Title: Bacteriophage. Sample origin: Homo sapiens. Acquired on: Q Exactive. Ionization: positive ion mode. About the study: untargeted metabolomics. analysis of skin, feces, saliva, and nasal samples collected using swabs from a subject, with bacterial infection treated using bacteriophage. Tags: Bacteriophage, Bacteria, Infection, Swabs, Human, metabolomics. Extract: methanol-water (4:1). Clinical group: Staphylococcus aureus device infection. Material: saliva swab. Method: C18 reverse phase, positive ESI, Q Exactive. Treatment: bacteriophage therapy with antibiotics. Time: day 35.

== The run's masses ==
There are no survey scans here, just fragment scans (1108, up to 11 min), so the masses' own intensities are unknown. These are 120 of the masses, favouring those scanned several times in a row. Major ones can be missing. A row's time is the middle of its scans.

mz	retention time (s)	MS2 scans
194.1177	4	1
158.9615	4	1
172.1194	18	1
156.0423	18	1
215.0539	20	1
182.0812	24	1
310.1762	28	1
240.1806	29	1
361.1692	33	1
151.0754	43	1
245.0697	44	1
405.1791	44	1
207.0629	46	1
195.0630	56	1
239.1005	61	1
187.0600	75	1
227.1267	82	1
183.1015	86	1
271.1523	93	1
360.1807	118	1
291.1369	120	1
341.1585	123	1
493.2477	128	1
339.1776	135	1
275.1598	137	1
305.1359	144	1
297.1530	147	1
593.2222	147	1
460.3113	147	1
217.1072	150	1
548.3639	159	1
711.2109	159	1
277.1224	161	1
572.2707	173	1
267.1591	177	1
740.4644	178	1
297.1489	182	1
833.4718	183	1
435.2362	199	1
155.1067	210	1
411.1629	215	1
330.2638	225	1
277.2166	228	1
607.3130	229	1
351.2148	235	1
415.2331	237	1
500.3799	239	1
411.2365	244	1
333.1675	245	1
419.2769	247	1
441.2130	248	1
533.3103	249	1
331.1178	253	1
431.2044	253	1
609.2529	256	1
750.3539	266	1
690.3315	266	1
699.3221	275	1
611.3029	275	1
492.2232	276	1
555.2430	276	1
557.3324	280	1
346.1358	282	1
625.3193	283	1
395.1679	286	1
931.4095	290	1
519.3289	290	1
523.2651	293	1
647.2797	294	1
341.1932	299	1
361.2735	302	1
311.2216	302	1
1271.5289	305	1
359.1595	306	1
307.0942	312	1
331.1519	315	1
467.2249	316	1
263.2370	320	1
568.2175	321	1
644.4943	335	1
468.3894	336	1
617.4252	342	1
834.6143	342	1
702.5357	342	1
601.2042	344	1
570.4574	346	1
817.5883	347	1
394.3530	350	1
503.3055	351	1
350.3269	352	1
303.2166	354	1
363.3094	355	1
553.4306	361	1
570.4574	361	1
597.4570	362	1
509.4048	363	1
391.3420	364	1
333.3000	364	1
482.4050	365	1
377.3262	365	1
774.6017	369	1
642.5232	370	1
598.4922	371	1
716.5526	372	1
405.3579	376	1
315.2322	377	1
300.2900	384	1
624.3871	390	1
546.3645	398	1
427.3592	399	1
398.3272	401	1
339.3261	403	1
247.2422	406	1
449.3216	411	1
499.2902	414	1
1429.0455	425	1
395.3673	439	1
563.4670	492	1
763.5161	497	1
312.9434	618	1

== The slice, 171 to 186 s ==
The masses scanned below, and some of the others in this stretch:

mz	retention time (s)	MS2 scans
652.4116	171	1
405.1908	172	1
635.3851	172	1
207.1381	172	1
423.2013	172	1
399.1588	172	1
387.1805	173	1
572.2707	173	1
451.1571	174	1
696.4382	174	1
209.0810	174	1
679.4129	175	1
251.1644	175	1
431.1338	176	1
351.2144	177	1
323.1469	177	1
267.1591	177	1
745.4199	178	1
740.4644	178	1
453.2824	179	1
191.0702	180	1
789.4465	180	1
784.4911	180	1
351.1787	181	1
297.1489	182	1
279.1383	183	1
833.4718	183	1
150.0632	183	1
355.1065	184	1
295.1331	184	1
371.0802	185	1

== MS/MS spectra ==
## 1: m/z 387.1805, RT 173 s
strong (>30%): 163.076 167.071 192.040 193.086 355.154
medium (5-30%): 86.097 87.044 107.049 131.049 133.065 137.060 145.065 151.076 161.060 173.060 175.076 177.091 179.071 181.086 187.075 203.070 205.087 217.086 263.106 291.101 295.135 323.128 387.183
The ion is C22H27O6+.
Fragment ions:
  87.044: C4H7O2+
  107.049: C7H7O+
  131.049: C9H7O+
  133.065: C9H9O+
  137.060: C8H9O2+
  145.065: C10H9O+
  151.076: C9H11O2+
  161.060: C10H9O2+
  163.076: C10H11O2+
  167.071: C9H11O3+
  173.060: C11H9O2+
  175.076: C11H11O2+
  177.091: C11H13O2+
  179.071: C10H11O3+
  181.086: C10H13O3+
  187.075: C12H11O2+
  193.086: C11H13O3+
  203.070: C12H11O3+
  205.087: C12H13O3+
  217.086: C13H13O3+
  291.101: C19H15O3+
  323.128: C20H19O4+
  355.154: C21H23O5+ (loss of CH4O)
  387.183: precursor

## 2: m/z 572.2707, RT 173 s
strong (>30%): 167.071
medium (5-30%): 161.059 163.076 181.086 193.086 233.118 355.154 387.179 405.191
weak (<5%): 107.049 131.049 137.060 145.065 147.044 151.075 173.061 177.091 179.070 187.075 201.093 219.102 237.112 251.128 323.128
[M+NH4]+ of C27H38O12; a weak lead is Ssioriside, COc1cc(CC(CO)C(COC2OCC(O)C(O)C2O)Cc2cc(OC)c(O)c(OC)c2)cc(OC)c1O or something close to it. Class: Lignan glycosides.
Fragment ions:
  161.059: C10H9O2+
  163.076: C10H11O2+
  167.071: C9H11O3+
  177.091: C11H13O2+
  179.070: C10H11O3+
  181.086: C10H13O3+
  193.086: C11H13O3+
  233.118: C14H17O3+
  237.112: C13H17O4+
  405.191: C22H29O7+

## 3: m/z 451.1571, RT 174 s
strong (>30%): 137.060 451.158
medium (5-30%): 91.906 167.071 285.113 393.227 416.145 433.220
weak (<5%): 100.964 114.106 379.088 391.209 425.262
Ion formula probably C20H28NaO10+. This scan alone may not settle the call.
Fragment ions:
  137.060: C8H9O2+
  167.071: C9H11O3+
  285.113: C17H17O4+
  451.158: precursor

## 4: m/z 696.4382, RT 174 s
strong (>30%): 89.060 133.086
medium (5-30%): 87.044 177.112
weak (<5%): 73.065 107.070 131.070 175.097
[M+NH4]+ of C30H62O16, probably HO-PEG15-OH, OCCOCCOCCOCCOCCOCCOCCOCCOCCOCCOCCOCCOCCOCCOCCO.
Candidates for C30H62O16 [M+NH4]+, with the chance of each:
  HO-PEG15-OH, OCCOCCOCCOCCOCCOCCOCCOCCOCCOCCOCCOCCOCCOCCOCCO 0.89
  none of these 0.11
Fragment ions:
  87.044: C4H7O2+
  89.060: C4H9O2+
  131.070: C6H11O3+
  133.086: C6H13O3+
  177.112: C8H17O4+

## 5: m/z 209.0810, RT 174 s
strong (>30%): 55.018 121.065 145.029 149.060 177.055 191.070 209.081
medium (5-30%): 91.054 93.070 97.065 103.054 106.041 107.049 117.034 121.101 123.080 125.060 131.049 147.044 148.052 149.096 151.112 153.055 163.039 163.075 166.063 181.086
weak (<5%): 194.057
C11H12O4, [M+H]+: Sinapaldehyde or an isomer (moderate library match). COc1cc(C=CC=O)cc(OC)c1O.
Fragment ions:
  55.018: C3H3O+
  91.054: C7H7+
  93.070: C7H9+
  103.054: C8H7+
  107.049: C7H7O+
  117.034: C8H5O+ (loss of C3H8O3)
  121.065: C8H9O+ (loss of C3H4O3)
  131.049: C9H7O+ (loss of C2H6O3)
  145.029: C9H5O2+
  147.044: C9H7O2+ (loss of C2H6O2)
  149.060: C9H9O2+ (loss of C2H4O2)
  153.055: C8H9O3+ (loss of C3H4O)
  177.055: C10H9O3+ (loss of CH4O)
  191.070: C11H11O3+ (loss of H2O)
  209.081: precursor

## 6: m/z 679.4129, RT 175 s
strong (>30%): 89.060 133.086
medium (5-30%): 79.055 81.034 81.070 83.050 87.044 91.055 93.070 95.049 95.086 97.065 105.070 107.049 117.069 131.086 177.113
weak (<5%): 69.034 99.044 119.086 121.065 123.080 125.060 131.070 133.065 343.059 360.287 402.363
Elutes with scan 4, and the two masses fit one molecule, C30H62O16, as [M+NH4]+ there and [M+H]+ here. Tentatively HO-PEG15-OH, OCCOCCOCCOCCOCCOCCOCCOCCOCCOCCOCCOCCOCCOCCOCCO (C30H62O16, [M+H]+).
Candidates for C30H62O16 [M+H]+, with the chance of each:
  HO-PEG15-OH, OCCOCCOCCOCCOCCOCCOCCOCCOCCOCCOCCOCCOCCOCCOCCO 0.56
  none of these 0.44
Fragment ions:
  79.055: C6H7+
  81.034: C5H5O+
  81.070: C6H9+
  83.050: C5H7O+
  87.044: C4H7O2+
  89.060: C4H9O2+
  91.055: C7H7+
  93.070: C7H9+
  95.049: C6H7O+
  95.086: C7H11+
  97.065: C6H9O+
  105.070: C8H9+
  107.049: C7H7O+
  117.069: C9H9+
  131.086: C10H11+
  133.065: C9H9O+
  133.086: C6H13O3+
  177.113: C8H17O4+

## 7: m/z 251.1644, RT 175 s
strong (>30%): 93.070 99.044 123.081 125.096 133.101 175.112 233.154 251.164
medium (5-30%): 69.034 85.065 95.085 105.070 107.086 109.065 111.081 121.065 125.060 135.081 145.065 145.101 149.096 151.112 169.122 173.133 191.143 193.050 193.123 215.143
The ion is C15H23O3+.
Fragment ions:
  69.034: C4H5O+
  85.065: C5H9O+
  93.070: C7H9+
  95.085: C7H11+
  99.044: C5H7O2+
  105.070: C8H9+
  107.086: C8H11+
  109.065: C7H9O+
  111.081: C7H11O+
  121.065: C8H9O+
  123.081: C8H11O+
  125.060: C7H9O2+
  125.096: C8H13O+
  133.101: C10H13+
  135.081: C9H11O+
  145.101: C11H13+
  149.096: C10H13O+
  151.112: C10H15O+
  169.122: C10H17O2+ (loss of C5H6O)
  173.133: C13H17+ (loss of C2H6O3)
  175.112: C12H15O+ (loss of C3H8O2)
  191.143: C13H19O+ (loss of C2H4O2)
  193.123: C12H17O2+ (loss of C3H6O)
  215.143: C15H19O+ (loss of 2 H2O)
  233.154: C15H21O2+ (loss of H2O)
  251.164: precursor

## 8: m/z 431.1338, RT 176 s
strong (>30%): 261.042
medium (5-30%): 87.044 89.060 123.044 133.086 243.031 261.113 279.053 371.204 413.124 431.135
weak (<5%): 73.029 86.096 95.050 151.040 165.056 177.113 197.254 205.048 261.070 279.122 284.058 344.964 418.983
The ion is C22H23O9+. This scan alone may not settle the call. Some main peaks are unassigned, so the spectrum may be mixed.

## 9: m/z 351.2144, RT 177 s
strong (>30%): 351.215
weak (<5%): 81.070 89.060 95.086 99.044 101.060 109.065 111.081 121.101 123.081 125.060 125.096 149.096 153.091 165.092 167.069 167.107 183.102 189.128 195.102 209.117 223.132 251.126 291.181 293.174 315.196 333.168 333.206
Ion C18H32NaO5+, likely [M+Na]+ of C18H32O5; structure open. This scan alone may not settle the call.
Fragment ions:
  81.070: C6H9+
  95.086: C7H11+
  99.044: C5H7O2+
  101.060: C5H9O2+
  109.065: C7H9O+
  111.081: C7H11O+
  121.101: C9H13+
  123.081: C8H11O+
  125.060: C7H9O2+
  125.096: C8H13O+
  149.096: C10H13O+
  153.091: C9H13O2+
  165.092: C10H13O2+
  167.107: C10H15O2+
  183.102: C10H15O3+
  189.128: C13H17O+
  195.102: C11H15O3+
  209.117: C12H17O3+
  223.132: C11H20NaO3+
  251.126: C12H20NaO4+
  351.215: precursor

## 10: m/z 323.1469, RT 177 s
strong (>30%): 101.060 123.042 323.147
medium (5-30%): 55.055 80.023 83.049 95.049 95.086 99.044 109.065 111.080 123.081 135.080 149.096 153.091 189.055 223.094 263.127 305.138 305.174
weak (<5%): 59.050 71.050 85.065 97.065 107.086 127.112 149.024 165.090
Ion C15H24NaO6+, likely [M+Na]+ of C15H24O6; structure open.
Fragment ions:
  55.055: C4H7+
  59.050: C3H7O+
  71.050: C4H7O+
  83.049: C5H7O+
  85.065: C5H9O+
  95.049: C6H7O+
  95.086: C7H11+
  97.065: C6H9O+
  99.044: C5H7O2+
  101.060: C5H9O2+
  107.086: C8H11+
  109.065: C7H9O+
  111.080: C7H11O+
  123.042: C5H8NaO2+
  123.081: C8H11O+
  127.112: C8H15O+
  135.080: C9H11O+
  149.024: C8H5O3+
  149.096: C10H13O+
  153.091: C9H13O2+
  165.090: C10H13O2+
  223.094: C10H16NaO4+
  263.127: C13H20NaO4+ (loss of C2H4O2)
  323.147: precursor

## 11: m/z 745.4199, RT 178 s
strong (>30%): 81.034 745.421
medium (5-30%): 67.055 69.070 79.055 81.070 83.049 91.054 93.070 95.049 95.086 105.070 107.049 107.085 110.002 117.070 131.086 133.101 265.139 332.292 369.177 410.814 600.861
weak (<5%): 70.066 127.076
Low-mass fragments fit 133.101 C10H13+, 131.086 C10H11+, 117.070 C9H9+, 107.085 C8H11+, 107.049 C7H7O+, 105.070 C8H9+, 95.086 C7H11+, 95.049 C6H7O+, 93.070 C7H9+, 91.054 C7H7+, 83.049 C5H7O+, 81.070 C6H9+, 81.034 C5H5O+, 79.055 C6H7+, 70.066 C4H8N+, 69.070 C5H9+, 67.055 C5H7+. Possible markers: 91.054 (benzyl or tropylium).

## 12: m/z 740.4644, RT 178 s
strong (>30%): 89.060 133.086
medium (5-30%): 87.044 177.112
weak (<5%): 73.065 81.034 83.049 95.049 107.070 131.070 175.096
[M+NH4]+ of C32H66O17, probably HO-PEG16-OH, OCCOCCOCCOCCOCCOCCOCCOCCOCCOCCOCCOCCOCCOCCOCCOCCO.
Candidates for C32H66O17 [M+NH4]+, with the chance of each:
  HO-PEG16-OH, OCCOCCOCCOCCOCCOCCOCCOCCOCCOCCOCCOCCOCCOCCOCCOCCO 0.83
  none of these 0.17
Fragment ions:
  81.034: C5H5O+
  87.044: C4H7O2+
  89.060: C4H9O2+
  131.070: C6H11O3+
  133.086: C6H13O3+
  177.112: C8H17O4+

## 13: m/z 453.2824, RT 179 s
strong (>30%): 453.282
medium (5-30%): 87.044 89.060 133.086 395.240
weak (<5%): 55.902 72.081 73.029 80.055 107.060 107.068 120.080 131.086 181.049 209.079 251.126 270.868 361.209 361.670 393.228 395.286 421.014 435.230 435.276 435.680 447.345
Ion formula probably C23H42NaO7+. This spectrum alone may not be enough to confirm it.
Fragment ions:
  73.029: C3H5O2+
  87.044: C4H7O2+
  89.060: C4H9O2+
  131.086: C10H11+
  133.086: C6H13O3+
  209.079: C9H14NaO4+
  251.126: C12H20NaO4+
  395.240: C20H36NaO6+ (loss of C3H6O)
  453.282: precursor

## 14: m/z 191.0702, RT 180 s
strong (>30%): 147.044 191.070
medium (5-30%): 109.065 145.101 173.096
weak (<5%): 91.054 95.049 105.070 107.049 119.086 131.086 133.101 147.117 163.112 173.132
The ion is C11H11O3+.
Fragment ions:
  109.065: C7H9O+ (loss of C4H2O2)
  147.044: C9H7O2+ (loss of C2H4O)
  191.070: precursor

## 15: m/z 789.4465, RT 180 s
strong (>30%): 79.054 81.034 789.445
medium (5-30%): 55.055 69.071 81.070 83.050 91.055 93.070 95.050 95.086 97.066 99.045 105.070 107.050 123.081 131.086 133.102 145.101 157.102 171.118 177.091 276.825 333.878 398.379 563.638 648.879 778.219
Low-mass fragments fit 157.102 C12H13+, 145.101 C11H13+, 131.086 C10H11+, 107.050 C7H7O+, 105.070 C8H9+, 95.086 C7H11+, 95.050 C6H7O+, 93.070 C7H9+, 91.055 C7H7+, 83.050 C5H7O+, 81.070 C6H9+, 81.034 C5H5O+, 79.054 C6H7+. Possible markers: 91.055 (benzyl or tropylium).

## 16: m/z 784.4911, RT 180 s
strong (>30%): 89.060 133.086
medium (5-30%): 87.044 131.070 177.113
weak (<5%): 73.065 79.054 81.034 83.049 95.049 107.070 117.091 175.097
[M+NH4]+ of C34H70O18, probably HO-PEG17-OH, OCCOCCOCCOCCOCCOCCOCCOCCOCCOCCOCCOCCOCCOCCOCCOCCOCCO. Class: Organooxygen compounds.
Candidates for C34H70O18 [M+NH4]+, with the chance of each:
  HO-PEG17-OH, OCCOCCOCCOCCOCCOCCOCCOCCOCCOCCOCCOCCOCCOCCOCCOCCOCCO 0.86
  none of these 0.14
Fragment ions:
  81.034: C5H5O+
  87.044: C4H7O2+
  89.060: C4H9O2+
  131.070: C6H11O3+
  133.086: C6H13O3+
  177.113: C8H17O4+

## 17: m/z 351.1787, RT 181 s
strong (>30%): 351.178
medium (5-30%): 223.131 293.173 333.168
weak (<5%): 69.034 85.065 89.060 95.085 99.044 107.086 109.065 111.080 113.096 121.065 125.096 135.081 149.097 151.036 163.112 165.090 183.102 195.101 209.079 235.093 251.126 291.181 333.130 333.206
Ion formula probably C17H28NaO6+.
Fragment ions:
  69.034: C4H5O+
  85.065: C5H9O+
  89.060: C4H9O2+
  95.085: C7H11+
  99.044: C5H7O2+
  107.086: C8H11+
  109.065: C7H9O+
  111.080: C7H11O+
  113.096: C7H13O+
  121.065: C8H9O+
  125.096: C8H13O+
  135.081: C9H11O+
  149.097: C10H13O+
  151.036: C6H8NaO3+
  163.112: C11H15O+
  165.090: C10H13O2+
  183.102: C10H15O3+
  209.079: C9H14NaO4+
  223.131: C11H20NaO3+
  251.126: C12H20NaO4+
  291.181: C14H27O6+ (loss of C3HNa)
  293.173: C15H26NaO4+ (loss of C2H2O2)
  333.168: C17H26NaO5+ (loss of H2O)
  351.178: precursor

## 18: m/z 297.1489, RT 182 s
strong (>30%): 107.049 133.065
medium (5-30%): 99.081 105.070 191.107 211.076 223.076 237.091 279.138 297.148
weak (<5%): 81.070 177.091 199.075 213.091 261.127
The ion is C19H21O3+.
Fragment ions:
  99.081: C6H11O+
  105.070: C8H9+
  107.049: C7H7O+
  133.065: C9H9O+
  177.091: C11H13O2+
  191.107: C12H15O2+
  199.075: C13H11O2+ (loss of C6H10O)
  211.076: C14H11O2+ (loss of C5H10O)
  223.076: C15H11O2+ (loss of C4H10O)
  237.091: C16H13O2+ (loss of C3H8O)
  279.138: C19H19O2+ (loss of H2O)
  297.148: precursor

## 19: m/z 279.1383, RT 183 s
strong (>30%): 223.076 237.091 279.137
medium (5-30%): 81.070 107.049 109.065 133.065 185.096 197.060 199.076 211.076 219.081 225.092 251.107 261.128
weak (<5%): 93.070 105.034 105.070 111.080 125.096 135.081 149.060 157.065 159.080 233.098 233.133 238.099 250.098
The ion is C19H19O2+.
Fragment ions:
  81.070: C6H9+
  93.070: C7H9+
  105.034: C7H5O+
  105.070: C8H9+
  107.049: C7H7O+
  109.065: C7H9O+
  111.080: C7H11O+
  125.096: C8H13O+
  133.065: C9H9O+
  135.081: C9H11O+
  149.060: C9H9O2+
  157.065: C11H9O+
  159.080: C11H11O+
  185.096: C13H13O+ (loss of C6H6O)
  197.060: C13H9O2+ (loss of C6H10)
  199.076: C13H11O2+ (loss of C6H8)
  211.076: C14H11O2+ (loss of C5H8)
  219.081: C16H11O+ (loss of C3H8O)
  223.076: C15H11O2+ (loss of C4H8)
  225.092: C15H13O2+ (loss of C4H6)
  233.133: C18H17+ (loss of CH2O2)
  237.091: C16H13O2+ (loss of C3H6)
  238.099: C16H14O2+•
  250.098: C17H14O2+•
  251.107: C17H15O2+ (loss of C2H4)
  261.128: C19H17O+ (loss of H2O)
  279.137: precursor

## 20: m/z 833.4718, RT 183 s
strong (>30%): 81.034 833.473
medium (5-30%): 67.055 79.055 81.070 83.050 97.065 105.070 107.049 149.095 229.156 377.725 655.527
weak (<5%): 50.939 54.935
Tentatively OCCOCCOCCOCCOCCOCCOCCOCCOCCOCCOCCOCCOCCOCCOCCOCCOCCOCCO (C36H74O19, [M+Na]+). Another ion of the same compound would help confirm this.
Fragment ions:
  67.055: C5H7+
  79.055: C6H7+
  81.034: C5H5O+
  81.070: C6H9+
  83.050: C5H7O+
  97.065: C6H9O+
  105.070: C8H9+
  107.049: C7H7O+
  149.095: C10H13O+
  833.473: precursor

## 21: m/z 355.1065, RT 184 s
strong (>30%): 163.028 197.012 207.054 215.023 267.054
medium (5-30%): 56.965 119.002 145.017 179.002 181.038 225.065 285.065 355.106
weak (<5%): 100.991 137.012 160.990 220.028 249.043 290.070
Reads as metal adduct ion.

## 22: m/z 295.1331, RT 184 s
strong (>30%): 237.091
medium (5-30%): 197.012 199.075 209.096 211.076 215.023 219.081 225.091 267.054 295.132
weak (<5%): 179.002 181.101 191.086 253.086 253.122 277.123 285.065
The ion is C19H19O3+.
Fragment ions:
  199.075: C13H11O2+ (loss of C6H8O)
  209.096: C15H13O+ (loss of C4H6O2)
  211.076: C14H11O2+ (loss of C5H8O)
  219.081: C16H11O+ (loss of C3H8O2)
  225.091: C15H13O2+ (loss of C4H6O)
  237.091: C16H13O2+ (loss of C3H6O)
  277.123: C19H17O2+ (loss of H2O)
  295.132: precursor

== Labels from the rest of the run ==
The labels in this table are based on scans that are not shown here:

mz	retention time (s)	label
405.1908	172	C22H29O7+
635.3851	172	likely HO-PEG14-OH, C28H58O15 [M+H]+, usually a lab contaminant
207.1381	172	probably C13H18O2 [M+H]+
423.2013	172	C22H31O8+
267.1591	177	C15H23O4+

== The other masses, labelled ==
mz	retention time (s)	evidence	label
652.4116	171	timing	probably [M+NH4]+ of the molecule that gives 635.3851 (likely HO-PEG14-OH), usually a lab contaminant
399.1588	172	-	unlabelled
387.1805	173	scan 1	C22H27O6+
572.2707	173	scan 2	tentatively Ssioriside or an isomer, C27H38O12 [M+NH4]+
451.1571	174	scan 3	tentatively C20H28NaO10+
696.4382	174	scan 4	likely HO-PEG15-OH, C30H62O16 [M+NH4]+, usually a lab contaminant
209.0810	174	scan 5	tentatively Sinapaldehyde or an isomer, C11H12O4 [M+H]+
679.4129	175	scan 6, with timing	probably [M+H]+ of the molecule that gives 696.4382 (likely HO-PEG15-OH), usually a lab contaminant
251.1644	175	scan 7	C15H23O3+
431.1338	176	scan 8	probably C22H23O9+ (the spectrum may be mixed)
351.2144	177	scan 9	probably C18H32O5 [M+Na]+
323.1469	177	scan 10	probably C15H24O6 [M+Na]+
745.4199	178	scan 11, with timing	probably [M+Na]+ of the molecule that gives 740.4644 (likely HO-PEG16-OH), usually a lab contaminant
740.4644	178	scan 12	likely HO-PEG16-OH, C32H66O17 [M+NH4]+, usually a lab contaminant
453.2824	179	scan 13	tentatively C23H42NaO7+
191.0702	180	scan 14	C11H11O3+
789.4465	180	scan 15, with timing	probably [M+Na]+ of the molecule that gives 784.4911 (likely HO-PEG17-OH), usually a lab contaminant
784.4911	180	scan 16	likely HO-PEG17-OH, C34H70O18 [M+NH4]+, usually a lab contaminant
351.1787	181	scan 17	tentatively C17H28NaO6+
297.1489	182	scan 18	C19H21O3+
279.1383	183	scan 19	C19H19O2+
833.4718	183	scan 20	tentatively OCCOCCOCCOCCOCCOCCOCCOCCOCCOCCOCCOCCOCCOCCOCCOCCOCCOCCO, C36H74O19 [M+Na]+, usually a lab contaminant
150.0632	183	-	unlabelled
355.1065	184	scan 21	probably a metal adduct ion
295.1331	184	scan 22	C19H19O3+
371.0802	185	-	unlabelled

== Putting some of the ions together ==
- At 172 s, 2 masses probably come from one molecule, likely HO-PEG14-OH (C28H58O15), usually a lab contaminant: 635.3851 [M+H]+ and 652.4116 [M+NH4]+.
- At 174 s, 2 masses probably come from one molecule, likely HO-PEG15-OH (C30H62O16), usually a lab contaminant: 696.4382 [M+NH4]+ and 679.4129 [M+H]+.
- At 178 s, 2 masses probably come from one molecule, likely HO-PEG16-OH (C32H66O17), usually a lab contaminant: 740.4644 [M+NH4]+ and 745.4199 [M+Na]+.
- At 180 s, 2 masses probably come from one molecule, likely HO-PEG17-OH (C34H70O18), usually a lab contaminant: 784.4911 [M+NH4]+ and 789.4465 [M+Na]+.